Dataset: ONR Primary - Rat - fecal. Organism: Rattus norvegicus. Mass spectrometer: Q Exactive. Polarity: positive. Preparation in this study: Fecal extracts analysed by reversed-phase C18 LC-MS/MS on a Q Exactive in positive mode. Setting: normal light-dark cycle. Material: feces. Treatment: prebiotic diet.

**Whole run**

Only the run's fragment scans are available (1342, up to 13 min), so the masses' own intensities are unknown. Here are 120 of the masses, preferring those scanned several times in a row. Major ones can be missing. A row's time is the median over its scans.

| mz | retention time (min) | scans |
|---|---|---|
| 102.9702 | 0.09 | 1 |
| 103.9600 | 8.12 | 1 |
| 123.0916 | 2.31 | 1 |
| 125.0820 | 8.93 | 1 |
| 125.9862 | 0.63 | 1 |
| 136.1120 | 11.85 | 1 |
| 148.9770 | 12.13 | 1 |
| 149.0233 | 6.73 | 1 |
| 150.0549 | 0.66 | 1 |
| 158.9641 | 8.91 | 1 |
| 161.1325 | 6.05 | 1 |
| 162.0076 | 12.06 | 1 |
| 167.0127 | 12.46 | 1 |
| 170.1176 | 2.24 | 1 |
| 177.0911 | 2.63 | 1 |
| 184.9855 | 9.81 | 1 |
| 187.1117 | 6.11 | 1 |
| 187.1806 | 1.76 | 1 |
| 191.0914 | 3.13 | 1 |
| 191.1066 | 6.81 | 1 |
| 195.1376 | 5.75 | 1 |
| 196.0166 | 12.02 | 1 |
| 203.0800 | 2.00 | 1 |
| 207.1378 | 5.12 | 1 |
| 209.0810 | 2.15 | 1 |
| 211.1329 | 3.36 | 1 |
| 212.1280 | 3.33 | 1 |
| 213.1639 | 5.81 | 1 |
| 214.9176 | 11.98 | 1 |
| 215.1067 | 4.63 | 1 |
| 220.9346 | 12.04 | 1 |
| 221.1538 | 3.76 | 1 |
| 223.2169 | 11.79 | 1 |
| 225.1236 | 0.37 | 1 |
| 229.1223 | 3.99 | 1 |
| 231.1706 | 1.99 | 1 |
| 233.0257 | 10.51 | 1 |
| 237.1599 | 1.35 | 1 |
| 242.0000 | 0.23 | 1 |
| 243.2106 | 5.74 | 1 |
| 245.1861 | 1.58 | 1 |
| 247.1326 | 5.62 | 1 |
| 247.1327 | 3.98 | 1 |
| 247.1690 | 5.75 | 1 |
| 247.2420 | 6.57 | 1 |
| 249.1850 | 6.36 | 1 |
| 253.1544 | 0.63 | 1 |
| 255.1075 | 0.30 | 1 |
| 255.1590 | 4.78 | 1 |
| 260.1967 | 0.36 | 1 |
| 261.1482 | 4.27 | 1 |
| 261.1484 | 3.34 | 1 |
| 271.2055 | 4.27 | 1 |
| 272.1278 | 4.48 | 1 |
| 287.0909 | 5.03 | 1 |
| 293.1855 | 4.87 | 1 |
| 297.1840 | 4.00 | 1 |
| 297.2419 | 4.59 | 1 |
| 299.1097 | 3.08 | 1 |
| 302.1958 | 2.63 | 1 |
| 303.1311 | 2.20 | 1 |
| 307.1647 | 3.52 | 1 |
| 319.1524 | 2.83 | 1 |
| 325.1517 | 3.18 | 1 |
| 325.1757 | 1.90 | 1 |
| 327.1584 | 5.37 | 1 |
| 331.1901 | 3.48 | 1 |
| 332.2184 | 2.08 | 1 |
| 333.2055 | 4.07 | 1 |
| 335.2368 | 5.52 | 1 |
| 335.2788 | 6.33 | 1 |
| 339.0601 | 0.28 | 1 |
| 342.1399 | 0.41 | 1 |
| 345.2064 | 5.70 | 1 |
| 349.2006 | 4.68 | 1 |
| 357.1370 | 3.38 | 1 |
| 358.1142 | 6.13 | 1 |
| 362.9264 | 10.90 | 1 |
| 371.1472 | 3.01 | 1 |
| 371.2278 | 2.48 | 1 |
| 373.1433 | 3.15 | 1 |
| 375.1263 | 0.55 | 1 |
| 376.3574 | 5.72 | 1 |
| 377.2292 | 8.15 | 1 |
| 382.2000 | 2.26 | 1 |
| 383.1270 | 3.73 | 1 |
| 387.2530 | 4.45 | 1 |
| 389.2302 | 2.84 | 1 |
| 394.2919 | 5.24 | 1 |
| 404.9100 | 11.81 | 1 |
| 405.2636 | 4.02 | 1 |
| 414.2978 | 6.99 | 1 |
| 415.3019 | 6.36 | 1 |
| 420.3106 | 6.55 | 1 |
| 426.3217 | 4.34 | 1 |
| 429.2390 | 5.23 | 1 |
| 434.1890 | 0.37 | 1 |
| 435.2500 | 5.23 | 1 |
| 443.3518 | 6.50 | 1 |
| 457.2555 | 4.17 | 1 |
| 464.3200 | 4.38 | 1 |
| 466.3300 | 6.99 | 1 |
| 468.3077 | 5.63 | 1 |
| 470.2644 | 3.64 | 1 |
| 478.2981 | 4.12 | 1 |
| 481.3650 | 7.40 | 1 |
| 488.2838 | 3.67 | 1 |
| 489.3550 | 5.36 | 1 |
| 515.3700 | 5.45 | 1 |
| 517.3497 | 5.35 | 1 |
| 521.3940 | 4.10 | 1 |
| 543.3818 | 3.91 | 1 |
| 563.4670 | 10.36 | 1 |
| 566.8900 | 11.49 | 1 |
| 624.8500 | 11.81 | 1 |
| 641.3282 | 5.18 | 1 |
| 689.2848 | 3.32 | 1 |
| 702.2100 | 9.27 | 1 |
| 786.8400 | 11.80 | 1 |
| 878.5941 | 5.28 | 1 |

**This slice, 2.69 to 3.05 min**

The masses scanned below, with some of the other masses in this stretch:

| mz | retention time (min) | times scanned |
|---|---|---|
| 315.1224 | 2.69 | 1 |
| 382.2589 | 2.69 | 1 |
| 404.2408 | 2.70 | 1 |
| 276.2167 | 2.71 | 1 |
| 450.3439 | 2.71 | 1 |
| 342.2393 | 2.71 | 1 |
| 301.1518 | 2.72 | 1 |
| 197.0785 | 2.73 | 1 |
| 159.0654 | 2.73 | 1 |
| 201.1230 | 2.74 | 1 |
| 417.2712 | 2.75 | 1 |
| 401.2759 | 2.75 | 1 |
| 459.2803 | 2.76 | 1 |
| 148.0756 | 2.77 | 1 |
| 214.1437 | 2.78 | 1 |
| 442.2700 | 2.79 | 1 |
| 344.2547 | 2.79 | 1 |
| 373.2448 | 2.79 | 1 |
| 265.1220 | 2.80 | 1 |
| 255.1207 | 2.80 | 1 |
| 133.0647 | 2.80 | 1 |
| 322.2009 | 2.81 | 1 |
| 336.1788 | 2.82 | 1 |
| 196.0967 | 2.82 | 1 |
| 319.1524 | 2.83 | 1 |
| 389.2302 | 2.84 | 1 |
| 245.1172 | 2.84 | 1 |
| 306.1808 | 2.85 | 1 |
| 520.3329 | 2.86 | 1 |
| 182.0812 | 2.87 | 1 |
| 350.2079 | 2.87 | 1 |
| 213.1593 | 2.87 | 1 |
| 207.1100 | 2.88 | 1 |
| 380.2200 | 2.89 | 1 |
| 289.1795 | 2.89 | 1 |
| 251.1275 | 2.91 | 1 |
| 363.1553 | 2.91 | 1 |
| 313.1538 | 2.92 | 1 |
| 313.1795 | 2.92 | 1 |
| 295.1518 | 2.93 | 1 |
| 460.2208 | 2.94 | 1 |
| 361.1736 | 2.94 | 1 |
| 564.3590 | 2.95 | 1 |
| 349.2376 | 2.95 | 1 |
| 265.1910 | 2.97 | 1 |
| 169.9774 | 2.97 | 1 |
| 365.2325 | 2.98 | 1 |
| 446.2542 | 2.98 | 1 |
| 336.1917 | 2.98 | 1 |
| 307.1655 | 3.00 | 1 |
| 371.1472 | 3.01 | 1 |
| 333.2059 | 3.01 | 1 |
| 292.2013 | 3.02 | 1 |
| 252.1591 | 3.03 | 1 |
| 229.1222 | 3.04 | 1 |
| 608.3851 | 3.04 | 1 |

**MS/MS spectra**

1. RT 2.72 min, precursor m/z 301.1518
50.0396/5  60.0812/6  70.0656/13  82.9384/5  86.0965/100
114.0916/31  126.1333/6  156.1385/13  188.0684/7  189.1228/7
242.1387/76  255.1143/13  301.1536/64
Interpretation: Ion formula probably C15H22N2NaO3+. Estimated probability 0.50.
Fragment ions:
  60.0812 = C3H10N+
  70.0656 = C4H8N+
  86.0965 = C5H12N+
  114.0916 = C6H12NO+
  156.1385 = C9H18NO+
  188.0684 = C9H11NNaO2+
  189.1228 = C8H17N2O3+
  242.1387 = C13H19N2NaO+•
  301.1536 = C15H22N2NaO3+ precursor

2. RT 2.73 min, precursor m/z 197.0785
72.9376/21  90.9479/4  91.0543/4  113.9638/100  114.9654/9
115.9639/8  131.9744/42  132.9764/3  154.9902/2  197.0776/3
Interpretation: Likely inorganic or metal-containing ion. Estimated probability 0.80.

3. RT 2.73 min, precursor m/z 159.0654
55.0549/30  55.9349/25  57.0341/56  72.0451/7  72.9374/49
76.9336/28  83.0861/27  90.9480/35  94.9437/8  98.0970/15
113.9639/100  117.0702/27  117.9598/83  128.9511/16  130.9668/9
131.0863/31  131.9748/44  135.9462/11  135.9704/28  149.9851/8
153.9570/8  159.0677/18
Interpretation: Ion formula probably C7H11O4+. A better scan would help confirm this. Much of the strong signal is not assigned to this ion.

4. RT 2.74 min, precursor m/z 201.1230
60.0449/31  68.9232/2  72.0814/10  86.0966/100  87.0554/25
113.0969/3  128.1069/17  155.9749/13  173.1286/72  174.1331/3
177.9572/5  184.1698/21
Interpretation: C9H17N2O3+; most likely C9H16N2O3 as [M+H]+. No structure assigned. Estimated probability 0.85.
Fragment ions:
  60.0449 = C2H6NO+
  72.0814 = C4H10N+
  86.0966 = C5H12N+
  87.0554 = C3H7N2O+
  128.1069 = C7H14NO+
  173.1286 = C8H17N2O2+
Structure candidates for C9H16N2O3 [M+H]+, most likely first:
  Cyclo-(Ile-Ser), CCC(C)C1NC(=O)C(CO)NC1=O 0.26
  CC(C)CC1N=C(O)C(CO)N=C1O 0.19
  other 0.55

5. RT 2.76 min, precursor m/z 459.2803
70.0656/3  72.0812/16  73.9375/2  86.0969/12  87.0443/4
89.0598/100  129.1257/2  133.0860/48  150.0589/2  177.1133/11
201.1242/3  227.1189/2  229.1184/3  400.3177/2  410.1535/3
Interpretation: Small ions: 133.0860 C6H13O3+, 89.0598 C4H9O2+, 86.0969 C5H12N+, 72.0812 C4H10N+. Often a marker: 133.0860 (polyethylene glycol unit), 89.0598 (polyethylene glycol unit); isomers are possible.

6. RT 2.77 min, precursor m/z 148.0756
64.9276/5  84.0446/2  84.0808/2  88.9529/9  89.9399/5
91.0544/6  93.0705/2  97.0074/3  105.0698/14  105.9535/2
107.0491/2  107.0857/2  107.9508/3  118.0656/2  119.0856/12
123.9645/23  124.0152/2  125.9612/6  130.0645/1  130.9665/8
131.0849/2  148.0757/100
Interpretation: The ion is C9H10NO+.

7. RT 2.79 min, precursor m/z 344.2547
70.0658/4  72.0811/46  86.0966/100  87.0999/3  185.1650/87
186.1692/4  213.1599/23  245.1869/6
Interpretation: C17H34N3O4+; most likely C17H33N3O4 as [M+H]+. No structure assigned. Estimated probability 0.99. Class: Polypeptides.
Fragment ions:
  72.0811 = C4H10N+
  86.0966 = C5H12N+
  185.1650 = C10H21N2O+
  213.1599 = C11H21N2O2+
  245.1869 = C12H25N2O3+
Structure candidates for C17H33N3O4 [M+H]+, most likely first:
  Val-Ile-Ile, CCC(C)C(NC(=O)C(NC(=O)C(N)C(C)C)C(C)CC)C(=O)O 0.06
  Val-Ile-Leu, CCC(C)C(NC(=O)C(N)C(C)C)C(=O)NC(CC(C)C)C(=O)O 0.04
  Val-Leu-Ile, CCC(C)C(NC(=O)C(CC(C)C)NC(=O)C(N)C(C)C)C(=O)O 0.03
  other 0.87

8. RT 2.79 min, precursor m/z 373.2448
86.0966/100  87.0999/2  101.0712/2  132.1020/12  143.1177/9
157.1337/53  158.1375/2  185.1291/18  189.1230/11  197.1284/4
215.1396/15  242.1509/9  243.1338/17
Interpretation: C17H33N4O5+; most likely C17H32N4O5 as [M+H]+. No structure assigned. Estimated probability 0.98.
Fragment ions:
  86.0966 = C5H12N+
  132.1020 = C6H14NO2+
  143.1177 = C7H15N2O+
  157.1337 = C8H17N2O+
  185.1291 = C9H17N2O2+
  189.1230 = C8H17N2O3+
  197.1284 = C10H17N2O2+
  215.1396 = C10H19N2O3+
  242.1509 = C11H20N3O3+
  243.1338 = C11H19N2O4+

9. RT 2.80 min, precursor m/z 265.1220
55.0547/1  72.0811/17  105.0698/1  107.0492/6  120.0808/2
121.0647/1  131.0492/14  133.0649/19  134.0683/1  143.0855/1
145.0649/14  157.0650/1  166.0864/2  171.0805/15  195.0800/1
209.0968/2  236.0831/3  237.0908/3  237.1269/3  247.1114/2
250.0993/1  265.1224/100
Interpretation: The ion at 133.0649 would be the monomer if this is a proton-bound dimer. Precursor loses CO to 237.1269, C2H4 to 237.0908. Small ions: 143.0855 C11H11+, 121.0647 C8H9O+, 120.0808 C8H10N+, 107.0492 C7H7O+, 105.0698 C8H9+, 72.0811 C4H10N+, 55.0547 C4H7+.

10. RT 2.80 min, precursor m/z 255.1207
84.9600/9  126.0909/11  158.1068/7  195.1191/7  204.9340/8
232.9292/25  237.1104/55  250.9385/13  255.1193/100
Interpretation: Likely inorganic or metal-containing ion. A better scan would help confirm this. Estimated probability 0.78.

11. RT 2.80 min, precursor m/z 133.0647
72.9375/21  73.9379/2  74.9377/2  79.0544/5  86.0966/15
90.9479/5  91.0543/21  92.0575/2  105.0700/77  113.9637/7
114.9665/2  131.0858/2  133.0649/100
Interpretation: Precursor loses CO to 105.0700, C2H2O to 91.0543. Small ions: 105.0700 C8H9+, 91.0543 C7H7+, 86.0966 C5H12N+, 79.0544 C6H7+. Often a marker: 91.0543 (benzyl or tropylium), 86.0966 (leucine or isoleucine immonium); isomers are possible.

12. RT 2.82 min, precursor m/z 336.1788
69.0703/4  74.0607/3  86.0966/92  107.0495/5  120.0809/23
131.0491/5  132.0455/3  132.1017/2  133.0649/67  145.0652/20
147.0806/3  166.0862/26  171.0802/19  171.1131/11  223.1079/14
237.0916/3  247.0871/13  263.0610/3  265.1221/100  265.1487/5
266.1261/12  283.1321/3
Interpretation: Small ions: 171.1131 C8H15N2O2+, 120.0809 C8H10N+, 107.0495 C7H7O+, 86.0966 C5H12N+. Often a marker: 120.0809 (phenylalanine immonium), 86.0966 (leucine or isoleucine immonium); isomers are possible.

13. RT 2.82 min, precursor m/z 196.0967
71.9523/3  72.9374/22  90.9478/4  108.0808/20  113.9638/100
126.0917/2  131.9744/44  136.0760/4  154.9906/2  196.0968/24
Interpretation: The ion is C10H14NO3+. A better scan would help confirm this. Much of the strong signal is not assigned to this ion.

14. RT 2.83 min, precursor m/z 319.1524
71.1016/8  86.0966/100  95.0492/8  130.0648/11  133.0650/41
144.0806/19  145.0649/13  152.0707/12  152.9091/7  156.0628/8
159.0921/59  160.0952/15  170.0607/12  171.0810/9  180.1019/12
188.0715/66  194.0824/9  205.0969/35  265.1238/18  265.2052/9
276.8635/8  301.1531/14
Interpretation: Small ions: 159.0921 C10H11N2+, 152.0707 C8H10NO2+, 144.0806 C10H10N+, 130.0648 C9H8N+, 95.0492 C6H7O+, 86.0966 C5H12N+. Often a marker: 159.0921 (tryptophan immonium), 86.0966 (leucine or isoleucine immonium); isomers are possible.

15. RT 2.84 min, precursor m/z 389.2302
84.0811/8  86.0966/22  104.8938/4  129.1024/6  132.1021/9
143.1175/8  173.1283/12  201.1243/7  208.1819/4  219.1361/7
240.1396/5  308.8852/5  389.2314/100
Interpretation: Small ions: 132.1021 C6H14NO2+, 129.1024 C6H13N2O+, 86.0966 C5H12N+, 84.0811 C5H10N+. Often a marker: 86.0966 (leucine or isoleucine immonium), 84.0811 (lysine or pipecolate immonium); isomers are possible.

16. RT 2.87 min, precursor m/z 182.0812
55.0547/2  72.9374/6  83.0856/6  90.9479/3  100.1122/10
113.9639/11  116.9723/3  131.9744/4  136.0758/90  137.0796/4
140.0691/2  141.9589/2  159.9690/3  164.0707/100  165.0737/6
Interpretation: C9H12NO3+; most likely C9H11NO3 as [M+H]+. No structure assigned. Estimated probability 0.86.
Fragment ions:
  83.0856 = C6H11+
  136.0758 = C8H10NO+
  164.0707 = C9H10NO2+
Structure candidates for C9H11NO3 [M+H]+, most likely first:
  Tyrosine, NC(Cc1ccc(O)cc1)C(=O)O 0.13
  other 0.87

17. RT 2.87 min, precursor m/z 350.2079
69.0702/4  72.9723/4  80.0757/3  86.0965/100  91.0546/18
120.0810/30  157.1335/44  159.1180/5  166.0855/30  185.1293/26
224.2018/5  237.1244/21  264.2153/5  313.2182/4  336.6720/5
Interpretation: Likely Ile-Ala-Phe, CCC(C)C(N)C(=O)NC(C)C(=O)NC(Cc1ccccc1)C(=O)O or a close isomer (C18H27N3O4, [M+H]+). Estimated probability 0.72.
Fragment ions:
  86.0965 = C5H12N+
  91.0546 = C7H7+
  120.0810 = C8H10N+
  157.1335 = C8H17N2O+
  166.0855 = C9H12NO2+
  185.1293 = C9H17N2O2+
  224.2018 = C14H26NO+
  237.1244 = C12H17N2O3+

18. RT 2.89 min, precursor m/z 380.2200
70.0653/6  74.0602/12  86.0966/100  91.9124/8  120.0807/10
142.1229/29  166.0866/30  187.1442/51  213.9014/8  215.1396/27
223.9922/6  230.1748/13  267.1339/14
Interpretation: [M+H]+ of C19H29N3O5; a weak lead is Ile-Thr-Phe, CCC(C)C(N)C(=O)NC(C(=O)NC(Cc1ccccc1)C(=O)O)C(C)O or something close to it. Estimated probability 0.56.
Fragment ions:
  70.0653 = C4H8N+
  74.0602 = C3H8NO+
  86.0966 = C5H12N+
  120.0807 = C8H10N+
  142.1229 = C8H16NO+
  166.0866 = C9H12NO2+
  187.1442 = C9H19N2O2+
  215.1396 = C10H19N2O3+
  230.1748 = C12H24NO3+
  267.1339 = C13H19N2O4+

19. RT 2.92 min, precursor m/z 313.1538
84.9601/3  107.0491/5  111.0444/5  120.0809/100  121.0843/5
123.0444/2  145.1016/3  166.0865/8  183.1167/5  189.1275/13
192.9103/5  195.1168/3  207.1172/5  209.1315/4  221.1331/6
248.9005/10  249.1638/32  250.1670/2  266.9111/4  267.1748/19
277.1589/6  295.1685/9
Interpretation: Likely Phe-Phe, NC(Cc1ccccc1)C(=O)NC(Cc1ccccc1)C(=O)O or a close isomer (C18H20N2O3, [M+H]+). Estimated probability 0.84.
Fragment ions:
  107.0491 = C7H7O+
  111.0444 = C6H7O2+
  120.0809 = C8H10N+
  166.0865 = C9H12NO2+
  183.1167 = C14H15+
  189.1275 = C13H17O+
  207.1172 = C16H15+
  221.1331 = C17H17+

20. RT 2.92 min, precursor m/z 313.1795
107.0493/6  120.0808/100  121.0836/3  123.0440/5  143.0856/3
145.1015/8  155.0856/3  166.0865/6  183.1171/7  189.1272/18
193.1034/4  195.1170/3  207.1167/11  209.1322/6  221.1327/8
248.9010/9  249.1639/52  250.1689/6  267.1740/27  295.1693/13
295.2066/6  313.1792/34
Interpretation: Precursor loses H2O to 295.1693, CH2O2 to 267.1740, CH2O2 + H2O to 249.1639. Small ions: 145.1015 C11H13+, 123.0440 C7H7O2+, 120.0808 C8H10N+, 107.0493 C7H7O+. Often a marker: 120.0808 (phenylalanine immonium); isomers are possible.

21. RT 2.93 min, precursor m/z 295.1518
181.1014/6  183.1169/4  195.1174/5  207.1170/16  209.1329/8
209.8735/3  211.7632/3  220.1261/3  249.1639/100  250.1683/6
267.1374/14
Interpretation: Ion formula probably C14H24NaO5+. A better scan would help confirm this. Much of the strong signal is not assigned to this ion.

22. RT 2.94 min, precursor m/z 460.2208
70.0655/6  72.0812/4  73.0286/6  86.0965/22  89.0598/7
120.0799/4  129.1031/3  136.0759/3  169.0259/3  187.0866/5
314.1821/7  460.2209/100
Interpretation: C25H31N3NaO4+; most likely C25H31N3O4 as [M+Na]+. No structure assigned. A better scan would help confirm this. Estimated probability 0.71.
Fragment ions:
  70.0655 = C4H8N+
  72.0812 = C4H10N+
  73.0286 = C3H5O2+
  86.0965 = C5H12N+
  129.1031 = C6H13N2O+
  136.0759 = C8H10NO+
  169.0259 = C9H6NaO2+
  187.0866 = C11H11N2O+
  460.2209 = C25H31N3NaO4+ precursor

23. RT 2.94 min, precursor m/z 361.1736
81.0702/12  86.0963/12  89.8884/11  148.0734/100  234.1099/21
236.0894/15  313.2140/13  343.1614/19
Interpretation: Small ions: 86.0963 C5H12N+, 81.0702 C6H9+. Candidate ion formulas, none certain: C17H26N2NaO5+, score 0.15.

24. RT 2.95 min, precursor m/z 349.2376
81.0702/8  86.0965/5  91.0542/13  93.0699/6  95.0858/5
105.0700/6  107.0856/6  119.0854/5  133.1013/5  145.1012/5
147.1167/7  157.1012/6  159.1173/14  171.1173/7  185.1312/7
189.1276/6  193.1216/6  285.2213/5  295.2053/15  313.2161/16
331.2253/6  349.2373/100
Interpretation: Precursor loses 2 H2O to 313.2161, 3 H2O to 295.2053, CH2O2 + H2O to 285.2213. Small ions: 171.1173 C13H15+, 159.1173 C12H15+, 157.1012 C12H13+, 147.1167 C11H15+, 145.1012 C11H13+, 133.1013 C10H13+, 119.0854 C9H11+, 107.0856 C8H11+, 105.0700 C8H9+, 95.0858 C7H11+, 93.0699 C7H9+, 91.0542 C7H7+, 86.0965 C5H12N+, 81.0702 C6H9+. Often a marker: 91.0542 (benzyl or tropylium), 86.0965 (leucine or isoleucine immonium); isomers are possible.

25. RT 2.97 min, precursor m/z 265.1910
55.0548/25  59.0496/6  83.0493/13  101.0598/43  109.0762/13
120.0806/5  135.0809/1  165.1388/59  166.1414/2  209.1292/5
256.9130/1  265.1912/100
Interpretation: Ion formula probably C15H25N2O2+. Estimated probability 0.63.
Fragment ions:
  55.0548 = C4H7+
  59.0496 = C3H7O+
  83.0493 = C5H7O+
  101.0598 = C5H9O2+
  109.0762 = C6H9N2+
  120.0806 = C8H10N+
  165.1388 = C10H17N2+
  209.1292 = C11H17N2O2+
  265.1912 = C15H25N2O2+ precursor

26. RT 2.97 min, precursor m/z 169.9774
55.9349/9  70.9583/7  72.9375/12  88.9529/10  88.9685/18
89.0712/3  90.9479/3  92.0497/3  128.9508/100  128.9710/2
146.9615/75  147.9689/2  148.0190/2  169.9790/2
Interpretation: Likely inorganic or metal-containing ion. Estimated probability 0.80.

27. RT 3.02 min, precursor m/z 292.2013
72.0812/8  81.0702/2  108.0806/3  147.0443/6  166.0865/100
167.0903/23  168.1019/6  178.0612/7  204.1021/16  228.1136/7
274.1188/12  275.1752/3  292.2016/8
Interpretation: The ion is C16H26N3O2+. Estimated probability 0.99.
Fragment ions:
  72.0812 = C4H10N+
  147.0443 = C9H7O2+
  166.0865 = C9H12NO2+
  168.1019 = C9H14NO2+
  178.0612 = C8H8N3O2+
  204.1021 = C12H14NO2+
  292.2016 = C16H26N3O2+ precursor
Structure candidates for C16H25N3O2 [M+H]+, most likely first:
  NCCCCNCCCNC(=O)C=Cc1ccc(O)cc1 (in silico) 0.13
  p-Coumaroyl spermidine, NCCCNCCCCNC(=O)C=Cc1ccc(O)cc1 0.07
  other 0.80

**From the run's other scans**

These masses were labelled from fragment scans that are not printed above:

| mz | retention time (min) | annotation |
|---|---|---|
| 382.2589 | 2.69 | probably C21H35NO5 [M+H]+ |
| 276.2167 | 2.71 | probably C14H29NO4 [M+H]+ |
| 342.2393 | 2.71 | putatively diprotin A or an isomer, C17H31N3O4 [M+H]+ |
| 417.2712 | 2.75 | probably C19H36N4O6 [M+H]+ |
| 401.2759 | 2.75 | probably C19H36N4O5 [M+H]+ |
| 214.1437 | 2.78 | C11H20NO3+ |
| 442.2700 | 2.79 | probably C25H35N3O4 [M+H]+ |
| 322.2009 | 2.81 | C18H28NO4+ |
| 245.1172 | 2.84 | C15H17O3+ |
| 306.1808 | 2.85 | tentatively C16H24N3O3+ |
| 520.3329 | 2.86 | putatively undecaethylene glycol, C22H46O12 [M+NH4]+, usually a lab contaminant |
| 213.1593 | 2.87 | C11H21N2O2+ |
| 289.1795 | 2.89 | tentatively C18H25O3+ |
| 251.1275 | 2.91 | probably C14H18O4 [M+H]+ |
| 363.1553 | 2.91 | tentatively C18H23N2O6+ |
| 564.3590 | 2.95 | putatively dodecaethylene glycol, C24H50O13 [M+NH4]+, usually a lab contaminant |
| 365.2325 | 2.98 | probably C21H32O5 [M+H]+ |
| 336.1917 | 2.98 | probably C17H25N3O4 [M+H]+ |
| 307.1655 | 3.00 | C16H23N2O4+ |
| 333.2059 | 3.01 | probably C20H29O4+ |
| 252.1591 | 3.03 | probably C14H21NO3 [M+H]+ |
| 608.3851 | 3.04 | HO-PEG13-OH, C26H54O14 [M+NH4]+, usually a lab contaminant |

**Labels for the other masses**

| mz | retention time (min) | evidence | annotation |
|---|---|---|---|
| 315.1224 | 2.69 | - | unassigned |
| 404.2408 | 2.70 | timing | probably [M+Na]+ of the molecule that gives 382.2589 (C21H35NO5) |
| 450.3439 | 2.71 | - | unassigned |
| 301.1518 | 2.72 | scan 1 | tentatively C15H22N2NaO3+ |
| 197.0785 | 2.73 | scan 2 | probably an inorganic or metal-containing ion |
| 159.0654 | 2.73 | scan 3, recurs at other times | tentatively C7H11O4+ (the spectrum may be mixed) (perhaps background, or a peak's tail) |
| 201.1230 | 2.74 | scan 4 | probably C9H16N2O3 [M+H]+ |
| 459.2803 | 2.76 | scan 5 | unassigned |
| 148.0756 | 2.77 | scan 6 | probably C9H10NO+ |
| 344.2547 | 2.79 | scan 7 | probably C17H33N3O4 [M+H]+ |
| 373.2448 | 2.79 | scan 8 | probably C17H32N4O5 [M+H]+ |
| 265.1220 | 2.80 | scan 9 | unassigned |
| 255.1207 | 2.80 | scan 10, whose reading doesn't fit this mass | unassigned |
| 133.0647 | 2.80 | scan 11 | unassigned |
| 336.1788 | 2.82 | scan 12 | unassigned |
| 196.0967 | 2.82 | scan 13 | probably C10H14NO3+ (the spectrum may be mixed) |
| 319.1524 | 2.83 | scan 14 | unassigned |
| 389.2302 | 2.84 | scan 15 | unassigned |
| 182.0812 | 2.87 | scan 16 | probably C9H11NO3 [M+H]+ |
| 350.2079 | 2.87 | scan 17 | likely Ile-Ala-Phe or an isomer, C18H27N3O4 [M+H]+ |
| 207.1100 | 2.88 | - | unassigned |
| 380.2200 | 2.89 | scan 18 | tentatively Ile-Thr-Phe or an isomer, C19H29N3O5 [M+H]+ |
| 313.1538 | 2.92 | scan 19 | likely Phe-Phe or an isomer, C18H20N2O3 [M+H]+ |
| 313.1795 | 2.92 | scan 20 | unassigned |
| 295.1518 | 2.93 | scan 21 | tentatively C14H24NaO5+ (the spectrum may be mixed) |
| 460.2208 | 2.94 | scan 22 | probably C25H31N3O4 [M+Na]+ |
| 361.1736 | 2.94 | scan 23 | unassigned |
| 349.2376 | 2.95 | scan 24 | unassigned |
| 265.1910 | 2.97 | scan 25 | tentatively C15H25N2O2+ |
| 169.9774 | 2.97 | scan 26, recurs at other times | probably an inorganic or metal-containing ion (perhaps background, or a peak's tail) |
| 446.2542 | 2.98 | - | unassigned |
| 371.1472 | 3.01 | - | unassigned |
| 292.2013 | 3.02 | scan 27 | C16H26N3O2+ |
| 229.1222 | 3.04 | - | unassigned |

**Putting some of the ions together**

- At 2.69 min, 2 masses probably come from one molecule, C21H35NO5: 382.2589 [M+H]+ and 404.2408 [M+Na]+.